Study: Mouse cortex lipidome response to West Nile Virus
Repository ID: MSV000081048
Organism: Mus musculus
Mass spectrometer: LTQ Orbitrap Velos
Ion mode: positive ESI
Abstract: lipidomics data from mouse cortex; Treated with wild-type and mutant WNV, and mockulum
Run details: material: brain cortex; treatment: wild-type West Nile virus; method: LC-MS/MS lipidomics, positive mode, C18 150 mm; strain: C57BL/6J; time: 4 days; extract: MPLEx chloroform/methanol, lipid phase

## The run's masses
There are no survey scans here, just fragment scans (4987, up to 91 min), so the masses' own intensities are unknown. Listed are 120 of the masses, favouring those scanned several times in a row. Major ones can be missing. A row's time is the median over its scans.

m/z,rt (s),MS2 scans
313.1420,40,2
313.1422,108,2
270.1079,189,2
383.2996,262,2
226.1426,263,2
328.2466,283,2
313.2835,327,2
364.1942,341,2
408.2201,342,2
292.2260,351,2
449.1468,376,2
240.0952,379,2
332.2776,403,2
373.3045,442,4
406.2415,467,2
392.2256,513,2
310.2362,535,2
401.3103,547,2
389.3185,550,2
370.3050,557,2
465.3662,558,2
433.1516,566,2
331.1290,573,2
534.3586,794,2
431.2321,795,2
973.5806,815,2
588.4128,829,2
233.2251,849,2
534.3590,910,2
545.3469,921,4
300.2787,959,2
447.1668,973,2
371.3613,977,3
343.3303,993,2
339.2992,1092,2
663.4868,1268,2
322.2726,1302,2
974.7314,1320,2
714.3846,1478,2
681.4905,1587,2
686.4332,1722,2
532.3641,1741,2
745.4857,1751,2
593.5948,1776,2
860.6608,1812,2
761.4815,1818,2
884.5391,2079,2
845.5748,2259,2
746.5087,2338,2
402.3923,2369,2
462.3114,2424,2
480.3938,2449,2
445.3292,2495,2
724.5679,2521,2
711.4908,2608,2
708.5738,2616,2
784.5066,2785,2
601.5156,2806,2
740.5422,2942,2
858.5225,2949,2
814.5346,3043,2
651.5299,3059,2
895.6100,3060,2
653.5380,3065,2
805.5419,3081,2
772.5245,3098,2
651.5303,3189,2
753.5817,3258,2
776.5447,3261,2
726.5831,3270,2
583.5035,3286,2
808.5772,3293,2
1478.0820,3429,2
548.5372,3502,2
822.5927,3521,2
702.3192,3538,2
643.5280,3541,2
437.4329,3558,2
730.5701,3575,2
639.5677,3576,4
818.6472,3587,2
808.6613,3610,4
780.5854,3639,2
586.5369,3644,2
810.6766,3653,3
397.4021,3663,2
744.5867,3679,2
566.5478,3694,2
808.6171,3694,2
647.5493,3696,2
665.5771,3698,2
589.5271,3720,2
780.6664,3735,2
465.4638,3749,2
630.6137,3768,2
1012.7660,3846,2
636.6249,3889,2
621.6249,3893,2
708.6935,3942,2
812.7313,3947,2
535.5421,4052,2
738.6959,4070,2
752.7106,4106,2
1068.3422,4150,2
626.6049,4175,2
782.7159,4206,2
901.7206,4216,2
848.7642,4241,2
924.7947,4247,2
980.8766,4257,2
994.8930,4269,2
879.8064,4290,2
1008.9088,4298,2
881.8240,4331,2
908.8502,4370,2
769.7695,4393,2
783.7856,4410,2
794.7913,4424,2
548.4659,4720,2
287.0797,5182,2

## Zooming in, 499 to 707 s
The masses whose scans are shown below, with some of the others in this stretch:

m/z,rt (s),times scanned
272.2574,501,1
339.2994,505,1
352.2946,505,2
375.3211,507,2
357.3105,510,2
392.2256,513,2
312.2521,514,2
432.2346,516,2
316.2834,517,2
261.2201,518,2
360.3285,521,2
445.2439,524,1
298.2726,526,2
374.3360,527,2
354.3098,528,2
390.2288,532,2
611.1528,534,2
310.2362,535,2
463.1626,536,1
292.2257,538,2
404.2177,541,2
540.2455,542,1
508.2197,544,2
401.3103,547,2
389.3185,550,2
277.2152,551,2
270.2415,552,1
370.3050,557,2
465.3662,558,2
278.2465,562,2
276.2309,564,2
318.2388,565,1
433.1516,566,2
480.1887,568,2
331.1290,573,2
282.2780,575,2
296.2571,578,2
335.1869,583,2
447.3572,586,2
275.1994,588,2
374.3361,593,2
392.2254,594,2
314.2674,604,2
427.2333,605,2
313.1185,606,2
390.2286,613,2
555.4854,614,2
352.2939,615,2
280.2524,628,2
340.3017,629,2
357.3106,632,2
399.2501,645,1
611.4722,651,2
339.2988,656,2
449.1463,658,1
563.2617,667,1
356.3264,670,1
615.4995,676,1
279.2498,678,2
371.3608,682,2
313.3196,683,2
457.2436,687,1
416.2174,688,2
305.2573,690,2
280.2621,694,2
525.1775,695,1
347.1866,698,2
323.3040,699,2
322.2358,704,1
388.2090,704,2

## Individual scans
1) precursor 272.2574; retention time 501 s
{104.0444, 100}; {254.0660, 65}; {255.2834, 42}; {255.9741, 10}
The ion is C16H34NO2+.

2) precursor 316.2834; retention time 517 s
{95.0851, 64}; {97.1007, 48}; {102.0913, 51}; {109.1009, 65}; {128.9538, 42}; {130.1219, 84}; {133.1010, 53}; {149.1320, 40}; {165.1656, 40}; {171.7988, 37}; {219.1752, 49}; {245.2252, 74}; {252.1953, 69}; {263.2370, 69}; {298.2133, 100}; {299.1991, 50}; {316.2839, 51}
Tentative composition C18H38NO3+. Estimated probability 0.70.
Annotated peaks:
316.2839 precursor
263.2370 C18H31O+ loss of 2 H2O + NH3
245.2252 C18H29+
149.1320 C11H17+
133.1010 C10H13+
109.1009 C8H13+
97.1007 C7H13+
95.0851 C7H11+

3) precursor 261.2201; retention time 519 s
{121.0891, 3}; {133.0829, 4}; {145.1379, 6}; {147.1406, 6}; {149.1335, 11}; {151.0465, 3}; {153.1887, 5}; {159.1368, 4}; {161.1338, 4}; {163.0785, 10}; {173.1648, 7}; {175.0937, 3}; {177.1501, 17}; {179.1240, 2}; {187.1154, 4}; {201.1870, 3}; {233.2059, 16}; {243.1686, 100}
The ion is C18H29O+. This scan alone may not settle the call. Some main peaks are unassigned, so the spectrum may be mixed.

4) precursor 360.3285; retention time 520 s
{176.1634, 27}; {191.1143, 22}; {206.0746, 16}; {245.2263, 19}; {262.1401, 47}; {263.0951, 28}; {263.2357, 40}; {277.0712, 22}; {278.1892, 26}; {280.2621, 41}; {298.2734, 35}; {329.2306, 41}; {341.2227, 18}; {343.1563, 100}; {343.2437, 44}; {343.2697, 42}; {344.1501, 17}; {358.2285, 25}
No annotation.

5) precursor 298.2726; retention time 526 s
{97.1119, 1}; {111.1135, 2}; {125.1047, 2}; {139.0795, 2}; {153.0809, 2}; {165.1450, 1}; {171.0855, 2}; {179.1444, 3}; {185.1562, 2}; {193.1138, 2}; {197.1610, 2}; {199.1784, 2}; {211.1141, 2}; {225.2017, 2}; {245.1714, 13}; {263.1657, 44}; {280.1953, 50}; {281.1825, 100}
The ion is C18H36NO2+. This scan alone may not settle the call. Some main peaks are unassigned, so the spectrum may be mixed.

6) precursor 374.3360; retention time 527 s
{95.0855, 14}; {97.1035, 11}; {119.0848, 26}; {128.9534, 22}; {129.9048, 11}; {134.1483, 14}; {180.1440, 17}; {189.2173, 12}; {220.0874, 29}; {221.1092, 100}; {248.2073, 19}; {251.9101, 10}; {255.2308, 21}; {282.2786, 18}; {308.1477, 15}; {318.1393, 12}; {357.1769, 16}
Fragments with one fitting formula: 119.0848 C9H11+, 95.0855 C7H11+.

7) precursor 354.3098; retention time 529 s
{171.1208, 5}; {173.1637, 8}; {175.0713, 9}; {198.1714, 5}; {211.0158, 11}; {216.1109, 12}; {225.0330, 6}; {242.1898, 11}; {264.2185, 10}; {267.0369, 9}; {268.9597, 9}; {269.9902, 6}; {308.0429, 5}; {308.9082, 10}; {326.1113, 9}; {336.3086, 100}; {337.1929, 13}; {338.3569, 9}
Likely siloxane background ion. This scan alone may not settle the call. Estimated probability 0.93.

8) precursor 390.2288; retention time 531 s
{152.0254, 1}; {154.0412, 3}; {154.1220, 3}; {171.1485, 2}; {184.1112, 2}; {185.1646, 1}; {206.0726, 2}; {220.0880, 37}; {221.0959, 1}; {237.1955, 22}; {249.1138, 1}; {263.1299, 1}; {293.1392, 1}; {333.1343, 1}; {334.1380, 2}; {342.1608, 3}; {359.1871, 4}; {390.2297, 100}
Formula candidates: C22H33ClN3O+, score 0.29.

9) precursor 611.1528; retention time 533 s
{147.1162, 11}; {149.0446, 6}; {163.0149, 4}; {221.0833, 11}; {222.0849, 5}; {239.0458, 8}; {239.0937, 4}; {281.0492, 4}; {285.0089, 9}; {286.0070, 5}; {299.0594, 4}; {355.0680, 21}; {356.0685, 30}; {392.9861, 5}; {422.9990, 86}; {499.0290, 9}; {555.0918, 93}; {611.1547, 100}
Precursor loses C4H8 to 555.0918. Fragments with one fitting formula: 147.1162 C11H15+.

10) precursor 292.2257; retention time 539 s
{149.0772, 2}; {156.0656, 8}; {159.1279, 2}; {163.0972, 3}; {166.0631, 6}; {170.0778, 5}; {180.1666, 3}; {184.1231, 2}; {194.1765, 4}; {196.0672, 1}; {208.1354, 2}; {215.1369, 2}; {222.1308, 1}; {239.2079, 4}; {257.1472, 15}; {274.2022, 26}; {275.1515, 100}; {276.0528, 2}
Tentative composition C18H30NO2+. Some main peaks are unassigned, so the spectrum may be mixed.

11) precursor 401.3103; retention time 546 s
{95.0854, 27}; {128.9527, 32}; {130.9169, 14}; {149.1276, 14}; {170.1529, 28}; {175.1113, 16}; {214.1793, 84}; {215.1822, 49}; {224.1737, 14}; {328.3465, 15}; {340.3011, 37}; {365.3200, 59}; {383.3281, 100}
Fragments with one fitting formula: 149.1276 C6H17N2O2+, 95.0854 C7H11+.

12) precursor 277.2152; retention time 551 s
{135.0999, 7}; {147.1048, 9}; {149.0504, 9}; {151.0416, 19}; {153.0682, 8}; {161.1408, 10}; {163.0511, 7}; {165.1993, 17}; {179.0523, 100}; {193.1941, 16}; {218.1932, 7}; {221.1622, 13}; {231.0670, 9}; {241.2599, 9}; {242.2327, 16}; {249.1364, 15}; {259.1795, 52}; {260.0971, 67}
The ion is C18H29O2+. This scan alone may not settle the call. Some main peaks are unassigned, so the spectrum may be mixed.

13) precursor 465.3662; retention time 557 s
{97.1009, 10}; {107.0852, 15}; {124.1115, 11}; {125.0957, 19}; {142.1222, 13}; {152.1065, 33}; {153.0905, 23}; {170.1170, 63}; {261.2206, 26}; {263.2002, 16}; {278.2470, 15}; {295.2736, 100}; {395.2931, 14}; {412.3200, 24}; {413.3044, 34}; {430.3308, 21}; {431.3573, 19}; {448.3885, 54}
Tentative composition C27H49N2O4+. Estimated probability 0.72.
Annotated peaks:
430.3308 C27H44NO3+ loss of H2O + NH3
412.3200 C27H42NO2+ loss of 2 H2O + NH3
295.2736 C18H35N2O+
278.2470 C18H32NO+
263.2002 C17H27O2+
261.2206 C18H29O+
170.1170 C9H16NO2+
153.0905 C9H13O2+
152.1065 C9H14NO+
142.1222 C8H16NO+
125.0957 C8H13O+
124.1115 C8H14N+
107.0852 C8H11+
97.1009 C7H13+

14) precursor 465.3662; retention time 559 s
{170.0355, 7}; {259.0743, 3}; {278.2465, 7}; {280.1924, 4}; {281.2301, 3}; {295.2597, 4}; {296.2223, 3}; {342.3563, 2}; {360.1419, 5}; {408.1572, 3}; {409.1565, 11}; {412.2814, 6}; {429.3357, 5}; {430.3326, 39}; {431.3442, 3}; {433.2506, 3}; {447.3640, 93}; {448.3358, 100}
Tentative composition C27H49N2O4+.

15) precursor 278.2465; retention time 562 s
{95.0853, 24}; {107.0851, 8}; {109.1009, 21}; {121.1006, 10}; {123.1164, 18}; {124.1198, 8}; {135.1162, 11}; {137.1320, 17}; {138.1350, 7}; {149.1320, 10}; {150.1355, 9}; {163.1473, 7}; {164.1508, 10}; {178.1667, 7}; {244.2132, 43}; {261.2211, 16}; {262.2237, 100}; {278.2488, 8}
The ion is C18H32NO+. This scan alone may not settle the call. Some main peaks are unassigned, so the spectrum may be mixed.

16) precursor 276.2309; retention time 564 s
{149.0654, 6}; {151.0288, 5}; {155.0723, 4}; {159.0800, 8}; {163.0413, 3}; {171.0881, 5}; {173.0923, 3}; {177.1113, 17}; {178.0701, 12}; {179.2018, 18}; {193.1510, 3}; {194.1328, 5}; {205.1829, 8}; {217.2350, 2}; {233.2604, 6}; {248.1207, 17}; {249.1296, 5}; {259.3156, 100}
The ion is C18H30NO+. This scan alone may not settle the call. Some main peaks are unassigned, so the spectrum may be mixed.

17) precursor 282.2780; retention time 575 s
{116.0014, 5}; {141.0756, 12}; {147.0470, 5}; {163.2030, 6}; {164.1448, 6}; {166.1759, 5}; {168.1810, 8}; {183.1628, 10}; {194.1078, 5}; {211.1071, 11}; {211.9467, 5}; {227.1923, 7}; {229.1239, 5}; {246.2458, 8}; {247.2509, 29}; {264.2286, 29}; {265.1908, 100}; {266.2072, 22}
Tentative composition C18H36NO+. Some main peaks are unassigned, so the spectrum may be mixed.

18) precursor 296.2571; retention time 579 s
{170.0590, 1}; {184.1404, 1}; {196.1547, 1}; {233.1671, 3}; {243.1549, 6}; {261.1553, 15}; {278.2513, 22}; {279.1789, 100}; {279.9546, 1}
Tentative composition C18H34NO2+. Another ion of the same compound would help confirm this. Some main peaks are unassigned, so the spectrum may be mixed.

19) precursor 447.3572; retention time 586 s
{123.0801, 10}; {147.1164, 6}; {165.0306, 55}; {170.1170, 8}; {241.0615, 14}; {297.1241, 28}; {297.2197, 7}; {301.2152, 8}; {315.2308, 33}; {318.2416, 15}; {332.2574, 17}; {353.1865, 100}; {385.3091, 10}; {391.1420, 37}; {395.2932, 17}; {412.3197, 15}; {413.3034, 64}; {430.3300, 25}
Fragments with one fitting formula: 147.1164 C11H15+, 123.0801 C8H11O+.

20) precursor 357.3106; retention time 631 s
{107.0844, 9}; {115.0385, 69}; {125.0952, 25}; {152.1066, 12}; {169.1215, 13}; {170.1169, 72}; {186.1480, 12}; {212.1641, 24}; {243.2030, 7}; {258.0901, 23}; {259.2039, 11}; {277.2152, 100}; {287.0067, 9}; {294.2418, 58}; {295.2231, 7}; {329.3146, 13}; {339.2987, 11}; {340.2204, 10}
Formula candidates: C20H41N2O3+, score 0.64. Top candidate: [M+H]+ of C20H40N2O3. If C20H41N2O3+: assigned product ions: 339.2987 C20H39N2O2+, 329.3146 C19H41N2O2+, 294.2418 C18H32NO2+, 212.1641 C12H22NO2+, 186.1480 C10H20NO2+, 170.1169 C9H16NO2+, 169.1215 C10H17O2+, 152.1066 C9H14NO+, 125.0952 C8H13O+, 115.0385 C5H7O3+, 107.0844 C8H11+.

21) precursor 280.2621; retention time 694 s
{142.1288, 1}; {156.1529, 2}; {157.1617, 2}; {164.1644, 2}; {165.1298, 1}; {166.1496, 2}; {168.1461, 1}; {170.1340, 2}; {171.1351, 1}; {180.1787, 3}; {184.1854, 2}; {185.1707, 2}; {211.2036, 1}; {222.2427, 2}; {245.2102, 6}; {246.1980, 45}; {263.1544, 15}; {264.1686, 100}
Tentative composition C18H34NO+. Some main peaks are unassigned, so the spectrum may be mixed.

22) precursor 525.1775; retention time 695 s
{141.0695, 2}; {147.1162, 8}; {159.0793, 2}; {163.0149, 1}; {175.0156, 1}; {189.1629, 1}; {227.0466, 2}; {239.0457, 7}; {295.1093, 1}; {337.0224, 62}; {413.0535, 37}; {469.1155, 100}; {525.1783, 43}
Tentative composition C25H35O8P2+. Estimated probability 0.67.
Annotated peaks:
525.1783 precursor
469.1155 C21H27O8P2+ loss of C4H8
413.0535 C17H19O8P2+
337.0224 C11H15O8P2+
239.0457 C11H12O4P+
147.1162 C11H15+
Possible structures for C25H34O8P2 [M+H]+ (probability):
CC(C)(C)c1ccc(OP2(=O)OCC3(COP(=O)(Oc4ccccc4)OC3)CO2)c(C(C)(C)C)c1 (in silico) 0.13
not listed 0.87

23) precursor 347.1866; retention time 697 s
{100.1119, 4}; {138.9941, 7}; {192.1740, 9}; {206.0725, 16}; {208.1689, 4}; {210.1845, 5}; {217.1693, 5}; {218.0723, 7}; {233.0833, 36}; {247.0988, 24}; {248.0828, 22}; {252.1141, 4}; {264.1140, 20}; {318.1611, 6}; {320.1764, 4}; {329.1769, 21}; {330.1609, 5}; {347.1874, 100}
Likely formula C20H27ClN2O ([M+H]+, ion C20H28ClN2O+). Estimated probability 0.86.
Annotated peaks:
347.1874 precursor
330.1609 C20H25ClNO+ loss of NH3
329.1769 C20H26ClN2+ loss of H2O
320.1764 C19H27ClNO+ loss of HCN
318.1611 C19H25ClNO+ loss of CH3N
264.1140 C15H19ClNO+ loss of C5H9N
252.1141 C14H19ClNO+ loss of C6H9N
248.0828 C14H15ClNO+ loss of C6H13N
247.0988 C14H16ClN2+
233.0833 C13H14ClN2+
218.0723 C13H13ClN+
217.1693 C14H21N2+
210.1845 C13H24NO+
208.1689 C13H22NO+
206.0725 C12H13ClN+
192.1740 C13H22N+
138.9941 C7H4ClO+
100.1119 C6H14N+

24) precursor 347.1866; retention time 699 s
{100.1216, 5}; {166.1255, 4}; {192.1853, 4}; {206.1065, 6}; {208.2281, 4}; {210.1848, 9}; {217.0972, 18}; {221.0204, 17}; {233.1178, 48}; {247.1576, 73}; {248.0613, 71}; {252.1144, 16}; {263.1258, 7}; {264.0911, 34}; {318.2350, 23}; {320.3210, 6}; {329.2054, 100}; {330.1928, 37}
The ion is C20H28ClN2O+. This scan alone may not settle the call. Some main peaks are unassigned, so the spectrum may be mixed.

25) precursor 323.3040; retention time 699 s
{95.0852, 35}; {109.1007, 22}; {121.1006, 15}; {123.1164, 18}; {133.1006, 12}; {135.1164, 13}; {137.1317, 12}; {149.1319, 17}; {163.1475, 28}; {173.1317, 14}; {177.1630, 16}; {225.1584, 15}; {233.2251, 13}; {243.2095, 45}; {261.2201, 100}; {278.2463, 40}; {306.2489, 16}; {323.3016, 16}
Tentative composition C20H39N2O+. This scan alone may not settle the call. Estimated probability 0.73.
Annotated peaks:
323.3016 precursor
278.2463 C18H32NO+ loss of C2H7N
233.2251 C17H29+ loss of C3H10N2O
177.1630 C13H21+
173.1317 C13H17+
163.1475 C12H19+
149.1319 C11H17+
137.1317 C10H17+
135.1164 C10H15+
133.1006 C10H13+
123.1164 C9H15+
121.1006 C9H13+
109.1007 C8H13+
95.0852 C7H11+

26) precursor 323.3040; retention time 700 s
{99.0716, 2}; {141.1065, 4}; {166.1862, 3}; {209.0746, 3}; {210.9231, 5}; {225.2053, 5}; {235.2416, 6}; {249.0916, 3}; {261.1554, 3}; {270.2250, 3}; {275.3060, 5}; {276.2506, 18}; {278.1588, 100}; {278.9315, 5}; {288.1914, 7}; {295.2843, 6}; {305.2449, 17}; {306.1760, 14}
Tentative composition C20H39N2O+. This scan alone may not settle the call. Some main peaks are unassigned, so the spectrum may be mixed.

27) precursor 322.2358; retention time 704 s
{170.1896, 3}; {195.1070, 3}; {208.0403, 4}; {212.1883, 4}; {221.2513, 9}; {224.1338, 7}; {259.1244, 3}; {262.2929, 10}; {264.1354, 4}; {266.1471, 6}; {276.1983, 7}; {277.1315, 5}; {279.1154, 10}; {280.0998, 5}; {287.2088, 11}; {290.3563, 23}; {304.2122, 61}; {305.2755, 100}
Tentative composition C19H32NO3+.

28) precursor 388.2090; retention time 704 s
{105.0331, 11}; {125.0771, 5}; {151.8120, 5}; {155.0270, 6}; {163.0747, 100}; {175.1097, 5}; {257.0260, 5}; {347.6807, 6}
Tentative composition C22H30NO5+. Estimated probability 0.74.
Annotated peaks:
163.0747 C10H11O2+
105.0331 C7H5O+

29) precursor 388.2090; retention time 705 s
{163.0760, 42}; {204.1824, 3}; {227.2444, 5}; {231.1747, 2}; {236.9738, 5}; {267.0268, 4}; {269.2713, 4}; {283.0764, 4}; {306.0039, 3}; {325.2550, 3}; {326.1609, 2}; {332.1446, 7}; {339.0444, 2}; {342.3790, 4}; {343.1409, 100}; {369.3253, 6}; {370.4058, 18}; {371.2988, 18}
Tentative composition C22H30NO5+. This scan alone may not settle the call.

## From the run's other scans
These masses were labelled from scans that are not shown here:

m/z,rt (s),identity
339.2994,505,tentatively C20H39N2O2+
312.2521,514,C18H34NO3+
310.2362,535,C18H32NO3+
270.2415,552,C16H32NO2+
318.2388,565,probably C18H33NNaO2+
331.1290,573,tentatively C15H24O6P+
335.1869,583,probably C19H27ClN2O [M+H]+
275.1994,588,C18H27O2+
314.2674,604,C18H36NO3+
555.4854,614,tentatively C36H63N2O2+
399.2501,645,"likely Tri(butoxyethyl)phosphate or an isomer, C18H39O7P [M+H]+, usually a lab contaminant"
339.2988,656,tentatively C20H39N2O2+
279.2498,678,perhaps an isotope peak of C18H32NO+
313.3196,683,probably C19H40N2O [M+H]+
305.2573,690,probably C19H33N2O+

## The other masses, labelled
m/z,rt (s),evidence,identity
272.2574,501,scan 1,probably C16H34NO2+
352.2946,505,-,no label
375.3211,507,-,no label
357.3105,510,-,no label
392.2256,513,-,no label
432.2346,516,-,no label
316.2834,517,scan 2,tentatively C18H38NO3+
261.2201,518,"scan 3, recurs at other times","probably C18H29O+ (the spectrum may be mixed) (perhaps background, or a peak's tail)"
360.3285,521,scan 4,no label
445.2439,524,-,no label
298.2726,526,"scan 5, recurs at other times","probably C18H36NO2+ (the spectrum may be mixed) (perhaps background, or a peak's tail)"
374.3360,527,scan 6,no label
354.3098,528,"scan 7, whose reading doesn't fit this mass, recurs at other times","no label (perhaps background, or a peak's tail)"
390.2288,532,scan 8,no label
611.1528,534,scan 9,no label
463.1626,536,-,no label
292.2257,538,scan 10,tentatively C18H30NO2+ (the spectrum may be mixed)
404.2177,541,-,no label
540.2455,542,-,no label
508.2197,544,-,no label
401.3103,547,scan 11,no label
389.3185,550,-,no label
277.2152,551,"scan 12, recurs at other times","probably C18H29O2+ (the spectrum may be mixed) (perhaps background, or a peak's tail)"
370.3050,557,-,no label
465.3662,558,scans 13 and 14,tentatively C27H49N2O4+
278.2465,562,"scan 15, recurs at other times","probably C18H32NO+ (the spectrum may be mixed) (perhaps background, or a peak's tail)"
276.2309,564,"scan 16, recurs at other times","probably C18H30NO+ (the spectrum may be mixed) (perhaps background, or a peak's tail)"
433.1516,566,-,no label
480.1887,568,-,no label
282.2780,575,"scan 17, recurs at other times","tentatively C18H36NO+ (the spectrum may be mixed) (perhaps background, or a peak's tail)"
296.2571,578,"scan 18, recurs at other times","tentatively C18H34NO2+ (the spectrum may be mixed) (perhaps background, or a peak's tail)"
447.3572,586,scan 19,no label
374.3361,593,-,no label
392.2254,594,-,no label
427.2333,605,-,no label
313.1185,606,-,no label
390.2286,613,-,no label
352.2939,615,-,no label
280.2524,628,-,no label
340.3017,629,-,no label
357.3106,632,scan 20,no label
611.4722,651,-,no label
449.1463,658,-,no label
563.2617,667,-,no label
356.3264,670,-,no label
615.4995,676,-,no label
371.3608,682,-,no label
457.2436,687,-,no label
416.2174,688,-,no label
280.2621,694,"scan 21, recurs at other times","tentatively C18H34NO+ (the spectrum may be mixed) (perhaps background, or a peak's tail)"
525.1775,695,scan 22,tentatively C25H35O8P2+
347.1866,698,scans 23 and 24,probably C20H27ClN2O [M+H]+
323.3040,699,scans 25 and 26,tentatively C20H39N2O+
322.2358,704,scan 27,tentatively C19H32NO3+
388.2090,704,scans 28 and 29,tentatively C22H30NO5+